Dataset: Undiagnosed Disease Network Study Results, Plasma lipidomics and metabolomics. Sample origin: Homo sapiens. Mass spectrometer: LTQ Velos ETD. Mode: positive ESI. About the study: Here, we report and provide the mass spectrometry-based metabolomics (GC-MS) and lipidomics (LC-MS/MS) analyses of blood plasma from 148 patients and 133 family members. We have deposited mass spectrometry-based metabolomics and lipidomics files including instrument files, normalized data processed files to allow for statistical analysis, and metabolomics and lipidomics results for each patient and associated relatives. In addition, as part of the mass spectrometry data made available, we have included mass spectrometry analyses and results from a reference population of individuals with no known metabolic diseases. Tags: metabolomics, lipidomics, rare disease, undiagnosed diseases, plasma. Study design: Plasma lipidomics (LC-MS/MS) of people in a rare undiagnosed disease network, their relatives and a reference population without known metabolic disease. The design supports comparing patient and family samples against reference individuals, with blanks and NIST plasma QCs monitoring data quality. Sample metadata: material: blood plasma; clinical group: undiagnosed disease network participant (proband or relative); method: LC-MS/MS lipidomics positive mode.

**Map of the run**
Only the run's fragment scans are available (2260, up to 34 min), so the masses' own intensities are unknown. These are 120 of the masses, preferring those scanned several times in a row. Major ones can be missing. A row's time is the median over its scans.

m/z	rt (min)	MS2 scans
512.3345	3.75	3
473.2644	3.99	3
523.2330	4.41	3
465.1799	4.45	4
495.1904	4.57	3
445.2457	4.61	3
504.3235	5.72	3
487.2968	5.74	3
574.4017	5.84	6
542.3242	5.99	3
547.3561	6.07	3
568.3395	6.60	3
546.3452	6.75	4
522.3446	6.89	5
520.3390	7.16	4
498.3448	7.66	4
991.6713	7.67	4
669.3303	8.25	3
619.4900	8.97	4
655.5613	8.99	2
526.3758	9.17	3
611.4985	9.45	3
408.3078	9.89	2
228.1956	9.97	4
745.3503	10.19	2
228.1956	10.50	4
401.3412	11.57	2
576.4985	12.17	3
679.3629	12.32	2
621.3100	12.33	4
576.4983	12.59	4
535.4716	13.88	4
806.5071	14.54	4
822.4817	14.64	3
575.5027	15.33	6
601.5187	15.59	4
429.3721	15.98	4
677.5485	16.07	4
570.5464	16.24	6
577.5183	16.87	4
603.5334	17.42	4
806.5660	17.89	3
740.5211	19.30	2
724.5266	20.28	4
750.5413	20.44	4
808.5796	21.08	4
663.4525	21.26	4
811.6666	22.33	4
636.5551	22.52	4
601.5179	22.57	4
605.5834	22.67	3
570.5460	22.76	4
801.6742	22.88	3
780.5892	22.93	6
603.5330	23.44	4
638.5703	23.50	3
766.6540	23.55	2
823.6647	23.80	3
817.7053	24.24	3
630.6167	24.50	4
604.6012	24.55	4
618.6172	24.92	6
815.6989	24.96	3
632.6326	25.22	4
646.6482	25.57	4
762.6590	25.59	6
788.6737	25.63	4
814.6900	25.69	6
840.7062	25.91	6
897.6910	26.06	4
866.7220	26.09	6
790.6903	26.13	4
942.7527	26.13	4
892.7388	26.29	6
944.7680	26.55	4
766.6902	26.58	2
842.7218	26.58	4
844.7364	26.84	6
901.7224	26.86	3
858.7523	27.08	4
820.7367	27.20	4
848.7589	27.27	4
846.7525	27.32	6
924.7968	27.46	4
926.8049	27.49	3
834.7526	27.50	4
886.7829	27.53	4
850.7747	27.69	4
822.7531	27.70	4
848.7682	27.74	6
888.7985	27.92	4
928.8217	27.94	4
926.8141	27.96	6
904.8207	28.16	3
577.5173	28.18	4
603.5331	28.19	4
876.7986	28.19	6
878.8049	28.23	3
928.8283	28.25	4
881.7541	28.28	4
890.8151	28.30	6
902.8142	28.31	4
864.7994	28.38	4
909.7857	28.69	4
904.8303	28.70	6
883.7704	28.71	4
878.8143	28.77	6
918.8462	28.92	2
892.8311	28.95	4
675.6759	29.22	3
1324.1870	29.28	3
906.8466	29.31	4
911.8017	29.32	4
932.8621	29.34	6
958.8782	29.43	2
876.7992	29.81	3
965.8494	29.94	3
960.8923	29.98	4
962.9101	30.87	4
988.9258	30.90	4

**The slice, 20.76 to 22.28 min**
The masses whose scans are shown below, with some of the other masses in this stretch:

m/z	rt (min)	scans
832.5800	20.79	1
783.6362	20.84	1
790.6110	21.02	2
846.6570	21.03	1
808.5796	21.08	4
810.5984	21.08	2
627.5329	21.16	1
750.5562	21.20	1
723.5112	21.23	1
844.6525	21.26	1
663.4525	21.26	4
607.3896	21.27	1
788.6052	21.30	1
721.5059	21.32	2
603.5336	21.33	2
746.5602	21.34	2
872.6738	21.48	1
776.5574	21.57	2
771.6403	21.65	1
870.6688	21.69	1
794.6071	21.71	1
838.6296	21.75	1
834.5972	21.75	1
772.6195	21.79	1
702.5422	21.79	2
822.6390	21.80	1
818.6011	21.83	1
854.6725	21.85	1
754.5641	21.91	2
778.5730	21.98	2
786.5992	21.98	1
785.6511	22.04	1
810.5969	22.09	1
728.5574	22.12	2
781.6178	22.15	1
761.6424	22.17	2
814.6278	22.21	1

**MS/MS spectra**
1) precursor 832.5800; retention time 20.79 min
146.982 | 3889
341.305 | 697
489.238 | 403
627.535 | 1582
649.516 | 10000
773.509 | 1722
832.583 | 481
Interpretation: Tentatively the lipid PC 38:4 (C46H84NO8P, [M+Na]+). (p = 0.50).
Assigned peaks:
146.982 = C2H5NaO4P+
341.305 = C21H41O3+
489.238 = C25H39NaO6P+
627.535 = C41H71O4+
773.509 = C43H75NaO8P+
832.583 = precursor

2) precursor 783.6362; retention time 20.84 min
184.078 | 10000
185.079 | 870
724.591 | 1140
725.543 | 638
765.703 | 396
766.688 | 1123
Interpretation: Ion formula probably C45H88N2O6P+. This scan alone may not settle the call. Some main peaks are unassigned, so the spectrum may be mixed.

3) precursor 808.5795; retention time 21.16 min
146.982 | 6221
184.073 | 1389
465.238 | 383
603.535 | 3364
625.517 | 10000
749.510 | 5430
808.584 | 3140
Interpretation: Ion formula probably C44H84NNaO8P+. (p = 0.64). Class: Glycerophospholipids.
Assigned peaks:
146.982 = C2H5NaO4P+
603.535 = C39H71O4+
749.510 = C41H75NaO8P+
808.584 = precursor

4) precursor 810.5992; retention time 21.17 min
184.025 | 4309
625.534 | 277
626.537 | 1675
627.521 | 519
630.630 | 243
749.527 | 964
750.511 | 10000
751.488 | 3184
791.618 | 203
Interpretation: Ion formula probably C46H85NO8P+. Some main peaks are unassigned, so the spectrum may be mixed.

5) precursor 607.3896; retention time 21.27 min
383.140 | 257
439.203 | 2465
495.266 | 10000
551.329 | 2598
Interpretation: C38H56O4P+; most likely C38H55O4P as [M+H]+. No structure assigned. (p = 0.88). Class: Organic phosphoric acids and derivatives.
Possible structures for C38H55O4P [M+H]+ (probability):
CC(C)(C)c1ccc(OP(=O)(Oc2ccc(C(C)(C)C)cc2C(C)(C)C)Oc2ccc(C(C)(C)C)cc2C(C)(C)C)cc1 (in silico), p=0.16
(2-tert-butylphenyl) bis(2,4-ditert-butylphenyl) phosphate, CC(C)(C)c1ccc(OP(=O)(Oc2ccccc2C(C)(C)C)Oc2ccc(C(C)(C)C)cc2C(C)(C)C)c(C(C)(C)C)c1, p=0.04
something else, p=0.80
Assigned peaks:
439.203 = C26H32O4P+
495.266 = C30H40O4P+
551.329 = C34H48O4P+

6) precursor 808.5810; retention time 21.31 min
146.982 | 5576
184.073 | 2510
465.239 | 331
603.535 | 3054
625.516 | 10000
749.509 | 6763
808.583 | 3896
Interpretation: Ion formula probably C44H84NNaO8P+. (p = 0.64). Class: Glycerophospholipids.
Assigned peaks:
146.982 = C2H5NaO4P+
603.535 = C39H71O4+
749.509 = C41H75NaO8P+
808.583 = precursor

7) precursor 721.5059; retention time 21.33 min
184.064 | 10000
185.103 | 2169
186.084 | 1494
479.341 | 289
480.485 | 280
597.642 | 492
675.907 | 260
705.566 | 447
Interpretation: Ion formula probably C38H73O12+. This scan alone may not settle the call. Some main peaks are unassigned, so the spectrum may be mixed.

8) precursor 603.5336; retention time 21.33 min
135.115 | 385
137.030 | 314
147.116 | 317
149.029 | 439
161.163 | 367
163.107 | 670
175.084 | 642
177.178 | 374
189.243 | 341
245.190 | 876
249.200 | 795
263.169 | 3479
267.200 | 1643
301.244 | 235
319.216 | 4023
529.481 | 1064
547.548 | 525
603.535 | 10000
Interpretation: The ion is C39H71O4+. This scan alone may not settle the call.

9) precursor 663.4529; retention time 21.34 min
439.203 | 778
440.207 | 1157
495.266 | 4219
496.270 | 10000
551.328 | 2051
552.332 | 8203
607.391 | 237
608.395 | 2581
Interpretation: [M+H]+ of C42H63O4P, probably Tris(2,4-di-tert-butylphenyl)phosphate, CC(C)(C)c1ccc(OP(=O)(Oc2ccc(C(C)(C)C)cc2C(C)(C)C)Oc2ccc(C(C)(C)C)cc2C(C)(C)C)c(C(C)(C)C)c1.

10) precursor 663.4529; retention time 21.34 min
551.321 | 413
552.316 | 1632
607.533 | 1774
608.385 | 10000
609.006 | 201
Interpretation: The ion is C42H64O4P+. This scan alone may not settle the call. Some main peaks are unassigned, so the spectrum may be mixed.

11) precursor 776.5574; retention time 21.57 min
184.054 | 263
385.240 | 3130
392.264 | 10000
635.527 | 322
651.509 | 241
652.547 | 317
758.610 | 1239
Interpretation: Ion formula probably C45H79NO7P+. This scan alone may not settle the call.

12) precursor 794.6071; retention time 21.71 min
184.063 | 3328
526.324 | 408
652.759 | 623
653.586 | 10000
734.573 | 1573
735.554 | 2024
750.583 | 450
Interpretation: Tentatively the lipid PC 38:3 (C46H86NO8P, [M+H-H2O]+). This scan alone may not settle the call. (p = 0.60).
Assigned peaks:
653.586 = C44H77O3+
735.554 = C43H78NO6P+•

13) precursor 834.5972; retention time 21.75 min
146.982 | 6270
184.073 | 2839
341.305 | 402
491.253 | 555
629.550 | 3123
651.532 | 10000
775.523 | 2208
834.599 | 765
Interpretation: Ion formula probably C46H86NNaO8P+. (p = 0.59). Class: Glycerophospholipids.
Assigned peaks:
146.982 = C2H5NaO4P+
341.305 = C21H41O3+
491.253 = C25H41NaO6P+
775.523 = C43H77NaO8P+
834.599 = precursor

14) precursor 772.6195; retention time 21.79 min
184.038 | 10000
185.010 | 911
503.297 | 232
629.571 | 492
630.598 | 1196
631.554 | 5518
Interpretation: Ion formula probably C44H87NO7P+. This scan alone may not settle the call.

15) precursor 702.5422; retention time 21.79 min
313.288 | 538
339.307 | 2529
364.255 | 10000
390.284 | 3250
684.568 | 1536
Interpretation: The ion is C39H77NO7P+. This scan alone may not settle the call.

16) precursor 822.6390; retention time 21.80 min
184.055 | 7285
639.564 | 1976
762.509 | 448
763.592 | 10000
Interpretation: Ion formula probably C48H89NO7P+. This scan alone may not settle the call.

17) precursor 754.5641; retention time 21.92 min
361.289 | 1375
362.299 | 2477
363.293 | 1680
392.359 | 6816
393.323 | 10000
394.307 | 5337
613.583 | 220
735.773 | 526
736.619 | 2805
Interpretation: Ion formula probably C43H79NO7P+. The selected precursor is its M+2 isotope peak. (p = 0.67)

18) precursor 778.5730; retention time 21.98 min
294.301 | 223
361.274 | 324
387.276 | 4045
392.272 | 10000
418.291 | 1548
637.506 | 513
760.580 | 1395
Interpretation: The ion is C45H81NO7P+. (p = 0.97). Class: Glycerophospholipids. This scan alone may not settle the call.
Assigned peaks:
387.276 = C24H37NO3+•

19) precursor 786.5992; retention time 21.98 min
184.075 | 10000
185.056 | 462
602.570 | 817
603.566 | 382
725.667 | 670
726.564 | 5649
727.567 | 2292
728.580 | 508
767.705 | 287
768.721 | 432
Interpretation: The ion is C44H85NO8P+. (p = 1.00). Class: Glycerophospholipids.
Assigned peaks:
184.075 = C12H10NO+
602.570 = C36H76NO5+

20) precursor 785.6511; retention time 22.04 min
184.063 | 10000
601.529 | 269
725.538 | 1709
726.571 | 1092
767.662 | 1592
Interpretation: C45H90N2O6P+; most likely C45H89N2O6P as [M+H]+. No structure assigned. (p = 0.83). Class: Sphingolipids. This scan alone may not settle the call.
Assigned peaks:
184.063 = C11H8N2O+•

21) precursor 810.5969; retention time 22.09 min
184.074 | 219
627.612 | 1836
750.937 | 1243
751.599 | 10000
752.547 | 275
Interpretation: Ion formula probably C46H85NO8P+. (p = 0.56).
Assigned peaks:
751.599 = C45H84O6P+

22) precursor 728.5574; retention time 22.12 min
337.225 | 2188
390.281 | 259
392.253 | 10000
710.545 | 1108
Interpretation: Ion formula probably C41H79NO7P+. This scan alone may not settle the call.

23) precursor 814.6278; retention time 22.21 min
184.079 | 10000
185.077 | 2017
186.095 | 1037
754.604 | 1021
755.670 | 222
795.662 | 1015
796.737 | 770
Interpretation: Ion formula probably C46H89NO8P+. This scan alone may not settle the call. Some main peaks are unassigned, so the spectrum may be mixed.

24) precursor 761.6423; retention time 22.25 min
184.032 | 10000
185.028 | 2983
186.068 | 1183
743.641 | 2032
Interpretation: Ion formula probably C43H88N2O6P+. The selected precursor is its M+2 isotope peak.

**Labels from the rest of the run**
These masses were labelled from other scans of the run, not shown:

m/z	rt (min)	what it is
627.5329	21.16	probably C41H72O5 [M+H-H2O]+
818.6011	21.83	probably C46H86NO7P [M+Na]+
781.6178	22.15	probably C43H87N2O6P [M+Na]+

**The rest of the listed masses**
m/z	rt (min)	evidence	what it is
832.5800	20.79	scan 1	tentatively PC 38:4, C46H84NO8P [M+Na]+
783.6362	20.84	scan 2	tentatively C45H88N2O6P+ (the spectrum may be mixed)
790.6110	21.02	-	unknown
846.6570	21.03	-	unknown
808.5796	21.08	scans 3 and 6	tentatively C44H84NNaO8P+
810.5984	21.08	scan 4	tentatively C46H85NO8P+ (the spectrum may be mixed)
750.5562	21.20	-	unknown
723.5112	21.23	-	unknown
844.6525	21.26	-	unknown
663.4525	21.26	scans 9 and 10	likely Tris(2,4-di-tert-butylphenyl)phosphate, C42H63O4P [M+H]+, usually a lab contaminant
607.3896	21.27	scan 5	probably C38H55O4P [M+H]+
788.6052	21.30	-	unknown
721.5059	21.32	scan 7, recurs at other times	tentatively C38H73O12+ (the spectrum may be mixed) (perhaps background, or a peak's tail)
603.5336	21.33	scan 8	probably C39H71O4+
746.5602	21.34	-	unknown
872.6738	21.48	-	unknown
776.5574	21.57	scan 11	tentatively C45H79NO7P+
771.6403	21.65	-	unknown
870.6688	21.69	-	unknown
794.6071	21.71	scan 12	tentatively PC 38:3, C46H86NO8P [M+H-H2O]+
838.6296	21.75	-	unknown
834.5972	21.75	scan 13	tentatively C46H86NNaO8P+
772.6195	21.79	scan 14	tentatively C44H87NO7P+
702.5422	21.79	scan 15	probably C39H77NO7P+
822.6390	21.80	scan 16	tentatively C48H89NO7P+
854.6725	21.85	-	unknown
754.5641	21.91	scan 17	perhaps an isotope peak of C43H79NO7P+
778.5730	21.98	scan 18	probably C45H81NO7P+
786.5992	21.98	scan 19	C44H85NO8P+
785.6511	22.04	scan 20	probably C45H89N2O6P [M+H]+
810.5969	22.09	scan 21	tentatively C46H85NO8P+
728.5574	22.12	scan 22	tentatively C41H79NO7P+
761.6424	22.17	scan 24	perhaps an isotope peak of C43H88N2O6P+
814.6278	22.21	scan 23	tentatively C46H89NO8P+ (the spectrum may be mixed)